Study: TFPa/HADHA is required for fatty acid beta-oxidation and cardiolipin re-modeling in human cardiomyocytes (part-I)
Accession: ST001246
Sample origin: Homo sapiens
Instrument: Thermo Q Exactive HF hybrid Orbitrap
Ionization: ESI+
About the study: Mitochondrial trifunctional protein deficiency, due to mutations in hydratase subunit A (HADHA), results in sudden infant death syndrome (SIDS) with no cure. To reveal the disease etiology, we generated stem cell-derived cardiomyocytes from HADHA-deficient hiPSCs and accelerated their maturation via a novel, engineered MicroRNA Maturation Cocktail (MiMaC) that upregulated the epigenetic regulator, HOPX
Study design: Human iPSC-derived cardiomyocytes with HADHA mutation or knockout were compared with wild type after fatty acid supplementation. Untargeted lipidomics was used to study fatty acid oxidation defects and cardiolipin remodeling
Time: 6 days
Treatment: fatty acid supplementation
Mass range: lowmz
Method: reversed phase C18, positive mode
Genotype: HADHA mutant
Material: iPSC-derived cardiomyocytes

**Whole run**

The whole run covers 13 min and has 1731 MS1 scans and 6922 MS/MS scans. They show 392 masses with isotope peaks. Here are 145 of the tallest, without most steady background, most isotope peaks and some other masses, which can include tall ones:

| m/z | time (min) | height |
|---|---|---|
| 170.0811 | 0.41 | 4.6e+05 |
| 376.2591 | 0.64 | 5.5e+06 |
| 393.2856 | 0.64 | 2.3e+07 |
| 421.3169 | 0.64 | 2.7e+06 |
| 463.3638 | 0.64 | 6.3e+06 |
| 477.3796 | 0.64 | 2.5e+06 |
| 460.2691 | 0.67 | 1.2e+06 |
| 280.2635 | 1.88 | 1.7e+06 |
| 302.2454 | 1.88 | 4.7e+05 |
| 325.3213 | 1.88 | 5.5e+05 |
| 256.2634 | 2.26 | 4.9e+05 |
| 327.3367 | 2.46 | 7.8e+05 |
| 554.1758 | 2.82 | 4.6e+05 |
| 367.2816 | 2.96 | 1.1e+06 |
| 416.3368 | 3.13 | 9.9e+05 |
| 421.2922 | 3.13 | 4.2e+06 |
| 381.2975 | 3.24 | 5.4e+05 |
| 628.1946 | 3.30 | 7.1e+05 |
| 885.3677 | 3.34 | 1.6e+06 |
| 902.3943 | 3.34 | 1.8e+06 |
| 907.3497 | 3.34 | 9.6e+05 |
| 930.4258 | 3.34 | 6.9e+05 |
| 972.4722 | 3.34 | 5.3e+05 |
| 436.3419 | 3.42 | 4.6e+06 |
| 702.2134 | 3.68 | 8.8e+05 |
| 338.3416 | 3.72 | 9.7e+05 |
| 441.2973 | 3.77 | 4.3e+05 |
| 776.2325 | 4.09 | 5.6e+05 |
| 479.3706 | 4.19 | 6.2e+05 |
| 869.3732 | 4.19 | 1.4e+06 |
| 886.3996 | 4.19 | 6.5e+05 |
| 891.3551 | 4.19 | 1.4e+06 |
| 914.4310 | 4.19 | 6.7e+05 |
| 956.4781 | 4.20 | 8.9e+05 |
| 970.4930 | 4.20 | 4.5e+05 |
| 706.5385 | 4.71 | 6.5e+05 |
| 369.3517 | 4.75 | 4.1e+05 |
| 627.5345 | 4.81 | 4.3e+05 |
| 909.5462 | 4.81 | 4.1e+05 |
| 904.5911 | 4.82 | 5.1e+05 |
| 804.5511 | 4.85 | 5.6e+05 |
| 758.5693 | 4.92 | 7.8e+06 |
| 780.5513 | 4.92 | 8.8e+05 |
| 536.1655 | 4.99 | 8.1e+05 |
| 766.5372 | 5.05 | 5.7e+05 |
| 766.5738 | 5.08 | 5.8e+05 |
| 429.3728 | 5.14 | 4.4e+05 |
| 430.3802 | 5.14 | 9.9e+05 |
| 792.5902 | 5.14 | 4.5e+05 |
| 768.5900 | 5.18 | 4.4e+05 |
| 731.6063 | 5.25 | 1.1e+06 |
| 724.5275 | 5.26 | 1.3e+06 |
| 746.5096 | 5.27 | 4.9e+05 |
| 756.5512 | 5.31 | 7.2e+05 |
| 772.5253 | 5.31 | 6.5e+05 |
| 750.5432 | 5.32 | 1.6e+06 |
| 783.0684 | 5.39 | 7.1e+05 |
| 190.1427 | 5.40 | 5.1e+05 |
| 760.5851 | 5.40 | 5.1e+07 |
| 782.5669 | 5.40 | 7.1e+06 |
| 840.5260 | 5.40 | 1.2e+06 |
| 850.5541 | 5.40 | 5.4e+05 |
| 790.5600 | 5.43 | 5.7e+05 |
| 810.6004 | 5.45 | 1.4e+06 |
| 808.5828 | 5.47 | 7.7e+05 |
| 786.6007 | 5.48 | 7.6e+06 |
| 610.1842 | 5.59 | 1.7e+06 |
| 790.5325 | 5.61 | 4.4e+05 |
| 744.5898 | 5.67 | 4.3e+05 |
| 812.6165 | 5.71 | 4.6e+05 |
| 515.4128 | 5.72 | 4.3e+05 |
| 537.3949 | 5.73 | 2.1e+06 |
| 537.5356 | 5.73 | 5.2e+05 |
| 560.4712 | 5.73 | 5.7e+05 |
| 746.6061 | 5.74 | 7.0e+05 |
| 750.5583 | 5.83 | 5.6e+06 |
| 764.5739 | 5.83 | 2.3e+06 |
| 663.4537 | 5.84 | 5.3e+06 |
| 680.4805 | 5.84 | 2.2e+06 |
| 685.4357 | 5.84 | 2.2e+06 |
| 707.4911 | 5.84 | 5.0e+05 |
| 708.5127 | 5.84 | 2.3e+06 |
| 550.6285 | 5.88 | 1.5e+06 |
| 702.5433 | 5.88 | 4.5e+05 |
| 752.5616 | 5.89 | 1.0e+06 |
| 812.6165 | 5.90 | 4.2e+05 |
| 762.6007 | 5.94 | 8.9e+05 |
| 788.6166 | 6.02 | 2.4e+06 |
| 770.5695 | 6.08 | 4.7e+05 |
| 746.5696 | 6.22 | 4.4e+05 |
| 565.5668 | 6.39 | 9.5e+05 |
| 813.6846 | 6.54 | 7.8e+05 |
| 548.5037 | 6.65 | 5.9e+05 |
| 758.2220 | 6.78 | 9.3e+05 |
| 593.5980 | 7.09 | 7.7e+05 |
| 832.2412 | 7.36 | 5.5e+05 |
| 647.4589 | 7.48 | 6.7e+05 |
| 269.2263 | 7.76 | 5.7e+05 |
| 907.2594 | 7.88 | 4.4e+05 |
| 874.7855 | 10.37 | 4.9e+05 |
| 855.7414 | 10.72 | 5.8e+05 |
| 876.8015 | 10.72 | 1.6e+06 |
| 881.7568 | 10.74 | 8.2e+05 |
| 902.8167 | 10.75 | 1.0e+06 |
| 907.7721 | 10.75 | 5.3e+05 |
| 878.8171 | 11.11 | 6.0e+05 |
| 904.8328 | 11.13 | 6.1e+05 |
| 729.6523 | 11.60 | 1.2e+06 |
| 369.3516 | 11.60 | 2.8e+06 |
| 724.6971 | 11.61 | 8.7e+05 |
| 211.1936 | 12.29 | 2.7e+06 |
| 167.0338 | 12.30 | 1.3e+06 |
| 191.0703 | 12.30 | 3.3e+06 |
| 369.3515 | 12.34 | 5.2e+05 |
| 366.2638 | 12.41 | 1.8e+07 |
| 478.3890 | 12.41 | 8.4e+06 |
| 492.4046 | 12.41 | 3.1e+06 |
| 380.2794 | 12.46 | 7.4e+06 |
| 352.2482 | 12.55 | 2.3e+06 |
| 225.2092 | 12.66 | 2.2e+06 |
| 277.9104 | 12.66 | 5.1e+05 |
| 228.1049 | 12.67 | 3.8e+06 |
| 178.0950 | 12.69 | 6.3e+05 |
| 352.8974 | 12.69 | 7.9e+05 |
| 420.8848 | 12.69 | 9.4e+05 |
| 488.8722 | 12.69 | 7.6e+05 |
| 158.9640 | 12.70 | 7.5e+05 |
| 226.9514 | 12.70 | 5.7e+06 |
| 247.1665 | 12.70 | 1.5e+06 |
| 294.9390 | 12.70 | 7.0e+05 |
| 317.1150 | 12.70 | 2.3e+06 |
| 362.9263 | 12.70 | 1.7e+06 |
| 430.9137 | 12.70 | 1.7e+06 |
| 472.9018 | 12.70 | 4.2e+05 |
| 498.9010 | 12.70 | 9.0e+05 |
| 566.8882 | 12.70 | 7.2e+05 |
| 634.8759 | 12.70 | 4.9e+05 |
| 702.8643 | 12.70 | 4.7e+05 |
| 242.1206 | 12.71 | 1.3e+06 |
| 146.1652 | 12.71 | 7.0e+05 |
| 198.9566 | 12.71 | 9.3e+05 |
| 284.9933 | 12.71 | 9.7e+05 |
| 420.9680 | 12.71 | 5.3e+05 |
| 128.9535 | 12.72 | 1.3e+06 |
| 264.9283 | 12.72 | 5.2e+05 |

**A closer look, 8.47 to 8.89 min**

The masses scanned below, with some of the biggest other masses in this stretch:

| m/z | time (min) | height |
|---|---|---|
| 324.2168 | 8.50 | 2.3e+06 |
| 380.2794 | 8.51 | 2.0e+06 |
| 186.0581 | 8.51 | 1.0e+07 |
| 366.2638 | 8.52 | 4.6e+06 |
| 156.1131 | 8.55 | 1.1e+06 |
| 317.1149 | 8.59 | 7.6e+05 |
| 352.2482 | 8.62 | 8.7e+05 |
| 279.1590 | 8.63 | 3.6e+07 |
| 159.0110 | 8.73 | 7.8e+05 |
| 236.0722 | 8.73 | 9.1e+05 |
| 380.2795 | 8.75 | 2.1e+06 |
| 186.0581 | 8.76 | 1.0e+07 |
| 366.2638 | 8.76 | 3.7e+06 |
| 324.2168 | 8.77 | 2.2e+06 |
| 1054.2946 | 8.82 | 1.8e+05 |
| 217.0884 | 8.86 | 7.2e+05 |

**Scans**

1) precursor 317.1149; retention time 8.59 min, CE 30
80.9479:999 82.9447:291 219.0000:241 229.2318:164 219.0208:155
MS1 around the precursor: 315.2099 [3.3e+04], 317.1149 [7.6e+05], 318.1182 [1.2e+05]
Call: The ion is C16H22KO4+. This ion alone may not settle the call. Some main peaks are unassigned, so the spectrum may be mixed.

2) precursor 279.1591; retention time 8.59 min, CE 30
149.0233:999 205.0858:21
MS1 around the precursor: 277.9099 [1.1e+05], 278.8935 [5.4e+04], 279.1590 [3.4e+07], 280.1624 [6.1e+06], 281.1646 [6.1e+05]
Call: Tentatively Dibutyl phthalate, CCCCOC(=O)c1ccccc1C(=O)OCCCC or a related isomer (C16H22O4, [M+H]+).
Ranked candidates for C16H22O4 [M+H]+: Dibutyl phthalate, CCCCOC(=O)c1ccccc1C(=O)OCCCC 47%; Diisobutyl phthalate, CC(C)COC(=O)c1ccccc1C(=O)OCC(C)C 6%; Octyl hydrogen phthalate, CCCCCCCCOC(=O)c1ccccc1C(=O)O 5%; none of these 42%

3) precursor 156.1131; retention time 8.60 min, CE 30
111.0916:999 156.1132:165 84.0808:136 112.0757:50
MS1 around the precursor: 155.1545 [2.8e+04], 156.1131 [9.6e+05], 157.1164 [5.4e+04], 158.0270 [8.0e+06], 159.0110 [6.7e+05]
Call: C7H14N3O+; most likely C7H13N3O as [M+H]+. No structure assigned.

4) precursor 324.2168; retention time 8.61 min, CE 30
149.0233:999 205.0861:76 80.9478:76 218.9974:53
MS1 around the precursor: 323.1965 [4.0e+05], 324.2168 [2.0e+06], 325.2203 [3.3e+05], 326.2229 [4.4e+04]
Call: C18H30NO4+; most likely C18H26O4 as [M+NH4]+. No structure assigned. Class: Benzene and substituted derivatives.
Ranked candidates for C18H26O4 [M+NH4]+: 1-O-butyl 2-O-hexyl benzene-1,2-dicarboxylate, CCCCCCOC(=O)c1ccccc1C(=O)OCCCC 12%; none of these 88%

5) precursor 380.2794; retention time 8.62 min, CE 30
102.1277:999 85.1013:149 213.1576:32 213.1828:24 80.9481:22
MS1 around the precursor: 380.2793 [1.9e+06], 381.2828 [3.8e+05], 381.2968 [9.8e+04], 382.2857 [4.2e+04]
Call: Ion formula probably C22H38NO4+.

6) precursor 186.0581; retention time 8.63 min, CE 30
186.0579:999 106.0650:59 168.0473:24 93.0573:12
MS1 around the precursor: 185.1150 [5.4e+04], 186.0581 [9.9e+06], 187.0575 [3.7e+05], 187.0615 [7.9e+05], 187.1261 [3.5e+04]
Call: Ion formula probably C8H12NO2S+. The call may need more than this one scan.

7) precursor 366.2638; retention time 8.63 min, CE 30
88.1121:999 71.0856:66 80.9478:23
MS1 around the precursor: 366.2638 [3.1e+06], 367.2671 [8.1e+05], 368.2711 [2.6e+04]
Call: Ion formula probably C21H36NO4+.

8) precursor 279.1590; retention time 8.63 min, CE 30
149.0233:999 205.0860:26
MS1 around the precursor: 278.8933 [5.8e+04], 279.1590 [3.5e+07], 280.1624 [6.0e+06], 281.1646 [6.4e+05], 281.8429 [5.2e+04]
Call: Tentatively Dibutyl phthalate, CCCCOC(=O)c1ccccc1C(=O)OCCCC or a related isomer (C16H22O4, [M+H]+).
Ranked candidates for C16H22O4 [M+H]+: Dibutyl phthalate, CCCCOC(=O)c1ccccc1C(=O)OCCCC 48%; Diisobutyl phthalate, CC(C)COC(=O)c1ccccc1C(=O)OCC(C)C 6%; Octyl hydrogen phthalate, CCCCCCCCOC(=O)c1ccccc1C(=O)O 6%; Butyl isobutyl phthalate, CCCCOC(=O)c1ccccc1C(=O)OCC(C)C 3%; none of these 37%

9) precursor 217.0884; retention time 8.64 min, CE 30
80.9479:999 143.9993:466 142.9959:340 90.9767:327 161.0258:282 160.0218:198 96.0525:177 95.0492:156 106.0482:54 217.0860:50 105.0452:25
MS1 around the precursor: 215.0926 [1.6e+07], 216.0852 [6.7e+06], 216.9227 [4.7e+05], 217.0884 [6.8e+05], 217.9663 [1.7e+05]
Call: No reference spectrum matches. No formula scored well. Losses from the precursor: C4H8 to 161.0258. Small ions: 95.0492 C6H7O+.

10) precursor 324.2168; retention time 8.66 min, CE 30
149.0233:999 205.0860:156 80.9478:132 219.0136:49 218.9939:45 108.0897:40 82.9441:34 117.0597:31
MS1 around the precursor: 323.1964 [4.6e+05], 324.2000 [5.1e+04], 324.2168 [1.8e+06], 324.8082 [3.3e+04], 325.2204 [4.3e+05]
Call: The ion is C18H30NO4+. A better scan would help confirm this.

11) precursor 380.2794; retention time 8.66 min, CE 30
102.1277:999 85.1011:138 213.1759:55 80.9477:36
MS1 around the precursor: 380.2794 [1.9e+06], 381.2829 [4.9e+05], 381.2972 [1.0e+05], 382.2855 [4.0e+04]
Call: Ion formula probably C22H38NO4+.

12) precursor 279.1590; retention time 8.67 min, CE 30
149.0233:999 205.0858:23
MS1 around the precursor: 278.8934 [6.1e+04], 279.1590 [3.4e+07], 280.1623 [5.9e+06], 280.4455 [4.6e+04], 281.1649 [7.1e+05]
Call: Tentatively Dibutyl phthalate, CCCCOC(=O)c1ccccc1C(=O)OCCCC or a related isomer (C16H22O4, [M+H]+).
Ranked candidates for C16H22O4 [M+H]+: Dibutyl phthalate, CCCCOC(=O)c1ccccc1C(=O)OCCCC 47%; Diisobutyl phthalate, CC(C)COC(=O)c1ccccc1C(=O)OCC(C)C 6%; Octyl hydrogen phthalate, CCCCCCCCOC(=O)c1ccccc1C(=O)O 5%; none of these 42%

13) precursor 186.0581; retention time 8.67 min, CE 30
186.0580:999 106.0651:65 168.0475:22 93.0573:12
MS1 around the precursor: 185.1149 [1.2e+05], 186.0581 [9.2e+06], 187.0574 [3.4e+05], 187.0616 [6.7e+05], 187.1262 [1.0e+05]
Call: Ion formula probably C8H12NO2S+. The call may need more than this one scan.

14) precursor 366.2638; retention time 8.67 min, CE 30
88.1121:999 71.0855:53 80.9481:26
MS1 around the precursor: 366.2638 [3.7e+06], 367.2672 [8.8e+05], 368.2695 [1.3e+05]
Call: Ion formula probably C21H36NO4+.

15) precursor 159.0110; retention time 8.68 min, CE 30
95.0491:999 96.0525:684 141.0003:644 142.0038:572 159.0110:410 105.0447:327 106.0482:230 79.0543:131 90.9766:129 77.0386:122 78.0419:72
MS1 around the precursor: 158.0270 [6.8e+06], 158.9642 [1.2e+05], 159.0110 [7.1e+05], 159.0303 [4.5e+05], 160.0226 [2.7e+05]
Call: Benzenesulfonic acid, O=S(=O)(O)c1ccccc1; C6H6O3S, [M+H]+. No standard was run.

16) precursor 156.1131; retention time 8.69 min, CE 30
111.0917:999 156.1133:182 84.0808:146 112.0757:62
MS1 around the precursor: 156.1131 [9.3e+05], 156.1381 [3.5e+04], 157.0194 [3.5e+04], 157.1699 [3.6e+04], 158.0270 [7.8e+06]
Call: C7H14N3O+; most likely C7H13N3O as [M+H]+. No structure assigned.

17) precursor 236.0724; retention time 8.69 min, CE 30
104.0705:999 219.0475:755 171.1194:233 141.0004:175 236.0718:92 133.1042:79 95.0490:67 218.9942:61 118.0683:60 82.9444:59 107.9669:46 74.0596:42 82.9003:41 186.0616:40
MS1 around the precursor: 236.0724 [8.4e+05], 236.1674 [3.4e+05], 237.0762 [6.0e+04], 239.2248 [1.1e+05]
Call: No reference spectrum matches. No formula scored well. Small ions: 104.0705 C4H10NO2+, 95.0490 C6H7O+.

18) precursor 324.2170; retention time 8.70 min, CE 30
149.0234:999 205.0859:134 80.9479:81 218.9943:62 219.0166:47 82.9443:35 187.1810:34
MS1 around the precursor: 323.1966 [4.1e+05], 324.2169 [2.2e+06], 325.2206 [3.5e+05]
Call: C18H30NO4+; most likely C18H26O4 as [M+NH4]+. No structure assigned.
Ranked candidates for C18H26O4 [M+NH4]+: 1-O-butyl 2-O-hexyl benzene-1,2-dicarboxylate, CCCCCCOC(=O)c1ccccc1C(=O)OCCCC 12%; none of these 88%

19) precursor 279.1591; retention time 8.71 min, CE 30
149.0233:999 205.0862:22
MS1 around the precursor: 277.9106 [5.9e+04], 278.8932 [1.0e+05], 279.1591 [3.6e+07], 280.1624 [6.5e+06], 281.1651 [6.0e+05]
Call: Tentatively Dibutyl phthalate, CCCCOC(=O)c1ccccc1C(=O)OCCCC or a related isomer (C16H22O4, [M+H]+). Class: Benzene and substituted derivatives.
Ranked candidates for C16H22O4 [M+H]+: Dibutyl phthalate, CCCCOC(=O)c1ccccc1C(=O)OCCCC 48%; Diisobutyl phthalate, CC(C)COC(=O)c1ccccc1C(=O)OCC(C)C 7%; Octyl hydrogen phthalate, CCCCCCCCOC(=O)c1ccccc1C(=O)O 5%; Butyl isobutyl phthalate, CCCCOC(=O)c1ccccc1C(=O)OCC(C)C 3%; none of these 37%

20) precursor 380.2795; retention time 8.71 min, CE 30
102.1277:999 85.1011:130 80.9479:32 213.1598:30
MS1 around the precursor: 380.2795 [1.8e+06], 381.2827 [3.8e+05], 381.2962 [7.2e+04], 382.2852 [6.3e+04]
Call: Ion formula probably C22H38NO4+.

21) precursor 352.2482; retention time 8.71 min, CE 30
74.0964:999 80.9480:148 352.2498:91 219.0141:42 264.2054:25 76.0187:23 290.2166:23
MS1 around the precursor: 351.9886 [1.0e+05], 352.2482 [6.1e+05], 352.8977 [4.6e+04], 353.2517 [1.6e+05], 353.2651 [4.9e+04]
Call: Ion formula probably C20H34NO4+.

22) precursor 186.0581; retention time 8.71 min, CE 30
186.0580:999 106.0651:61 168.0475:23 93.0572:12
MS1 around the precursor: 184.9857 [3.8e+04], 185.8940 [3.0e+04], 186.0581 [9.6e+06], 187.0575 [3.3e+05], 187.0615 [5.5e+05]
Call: Ion formula probably C8H12NO2S+. The call may need more than this one scan.

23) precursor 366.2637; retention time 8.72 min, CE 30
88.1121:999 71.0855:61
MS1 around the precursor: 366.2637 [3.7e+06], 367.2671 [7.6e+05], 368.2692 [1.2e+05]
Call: Ion formula probably C21H36NO4+.

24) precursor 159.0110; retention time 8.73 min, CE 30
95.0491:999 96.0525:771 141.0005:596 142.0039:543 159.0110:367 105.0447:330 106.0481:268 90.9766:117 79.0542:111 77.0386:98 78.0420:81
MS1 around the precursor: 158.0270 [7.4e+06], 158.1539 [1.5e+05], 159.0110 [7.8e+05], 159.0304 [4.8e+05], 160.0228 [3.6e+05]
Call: Benzenesulfonic acid, O=S(=O)(O)c1ccccc1; C6H6O3S, [M+H]+. No standard was run.

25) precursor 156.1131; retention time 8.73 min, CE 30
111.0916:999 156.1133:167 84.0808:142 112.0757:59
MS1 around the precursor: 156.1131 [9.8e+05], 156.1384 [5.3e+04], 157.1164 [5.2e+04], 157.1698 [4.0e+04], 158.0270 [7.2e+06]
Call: C7H14N3O+; most likely C7H13N3O as [M+H]+. No structure assigned. Class: Carboxylic acids and derivatives.

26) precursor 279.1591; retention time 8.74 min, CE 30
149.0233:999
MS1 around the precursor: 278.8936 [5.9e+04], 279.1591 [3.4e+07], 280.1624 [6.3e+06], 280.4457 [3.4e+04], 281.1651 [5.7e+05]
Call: Tentatively Dibutyl phthalate, CCCCOC(=O)c1ccccc1C(=O)OCCCC or a related isomer (C16H22O4, [M+H]+). Class: Benzene and substituted derivatives.
Ranked candidates for C16H22O4 [M+H]+: Dibutyl phthalate, CCCCOC(=O)c1ccccc1C(=O)OCCCC 48%; Diisobutyl phthalate, CC(C)COC(=O)c1ccccc1C(=O)OCC(C)C 7%; Octyl hydrogen phthalate, CCCCCCCCOC(=O)c1ccccc1C(=O)O 6%; none of these 39%

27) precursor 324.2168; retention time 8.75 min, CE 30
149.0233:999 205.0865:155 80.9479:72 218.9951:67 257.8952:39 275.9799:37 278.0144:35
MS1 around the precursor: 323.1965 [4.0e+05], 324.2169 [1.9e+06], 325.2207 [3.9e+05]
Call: C18H30NO4+; most likely C18H26O4 as [M+NH4]+. No structure assigned. Class: Benzene and substituted derivatives.
Ranked candidates for C18H26O4 [M+NH4]+: 1-O-butyl 2-O-hexyl benzene-1,2-dicarboxylate, CCCCCCOC(=O)c1ccccc1C(=O)OCCCC 12%; none of these 88%

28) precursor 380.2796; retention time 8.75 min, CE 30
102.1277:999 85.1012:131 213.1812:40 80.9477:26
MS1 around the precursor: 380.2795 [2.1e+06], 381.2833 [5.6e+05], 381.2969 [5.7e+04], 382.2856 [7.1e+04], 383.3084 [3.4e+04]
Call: Ion formula probably C22H38NO4+.

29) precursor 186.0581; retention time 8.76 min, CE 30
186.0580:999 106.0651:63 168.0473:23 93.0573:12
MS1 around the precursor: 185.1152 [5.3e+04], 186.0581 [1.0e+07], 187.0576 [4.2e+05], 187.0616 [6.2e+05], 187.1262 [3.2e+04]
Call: Ion formula probably C8H12NO2S+. The call may need more than this one scan.

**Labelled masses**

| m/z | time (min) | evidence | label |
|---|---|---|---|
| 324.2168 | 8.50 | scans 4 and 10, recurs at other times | probably C18H26O4 [M+NH4]+ (perhaps background, or a peak's tail) |
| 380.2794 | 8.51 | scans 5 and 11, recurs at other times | tentatively C22H38NO4+ (perhaps background, or a peak's tail) |
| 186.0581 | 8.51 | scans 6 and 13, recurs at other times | tentatively C8H12NO2S+ (perhaps background, or a peak's tail) |
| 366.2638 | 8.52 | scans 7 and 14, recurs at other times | tentatively C21H36NO4+ (perhaps background, or a peak's tail) |
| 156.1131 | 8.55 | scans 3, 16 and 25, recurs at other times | probably C7H13N3O [M+H]+ (perhaps background, or a peak's tail) |
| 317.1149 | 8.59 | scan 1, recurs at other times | probably C16H22KO4+ (the spectrum may be mixed) (perhaps background, or a peak's tail) |
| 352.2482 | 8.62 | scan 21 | tentatively C20H34NO4+ |
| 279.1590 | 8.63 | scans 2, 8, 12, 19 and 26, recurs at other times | tentatively Dibutyl phthalate or an isomer, C16H22O4 [M+H]+, usually a lab contaminant (perhaps background, or a peak's tail) |
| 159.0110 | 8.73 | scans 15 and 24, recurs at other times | likely Benzenesulfonic acid, C6H6O3S [M+H]+, usually a lab contaminant (perhaps background, or a peak's tail) |
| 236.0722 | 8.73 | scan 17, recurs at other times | no label (perhaps background, or a peak's tail) |
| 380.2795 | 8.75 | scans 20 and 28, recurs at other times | tentatively C22H38NO4+ (perhaps background, or a peak's tail) |
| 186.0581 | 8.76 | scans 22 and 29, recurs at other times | tentatively C8H12NO2S+ (perhaps background, or a peak's tail) |
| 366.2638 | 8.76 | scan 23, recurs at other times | tentatively C21H36NO4+ (perhaps background, or a peak's tail) |
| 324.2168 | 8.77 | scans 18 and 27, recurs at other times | probably C18H26O4 [M+NH4]+ (perhaps background, or a peak's tail) |
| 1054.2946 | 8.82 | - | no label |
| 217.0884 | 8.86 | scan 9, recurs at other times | no label (perhaps background, or a peak's tail) |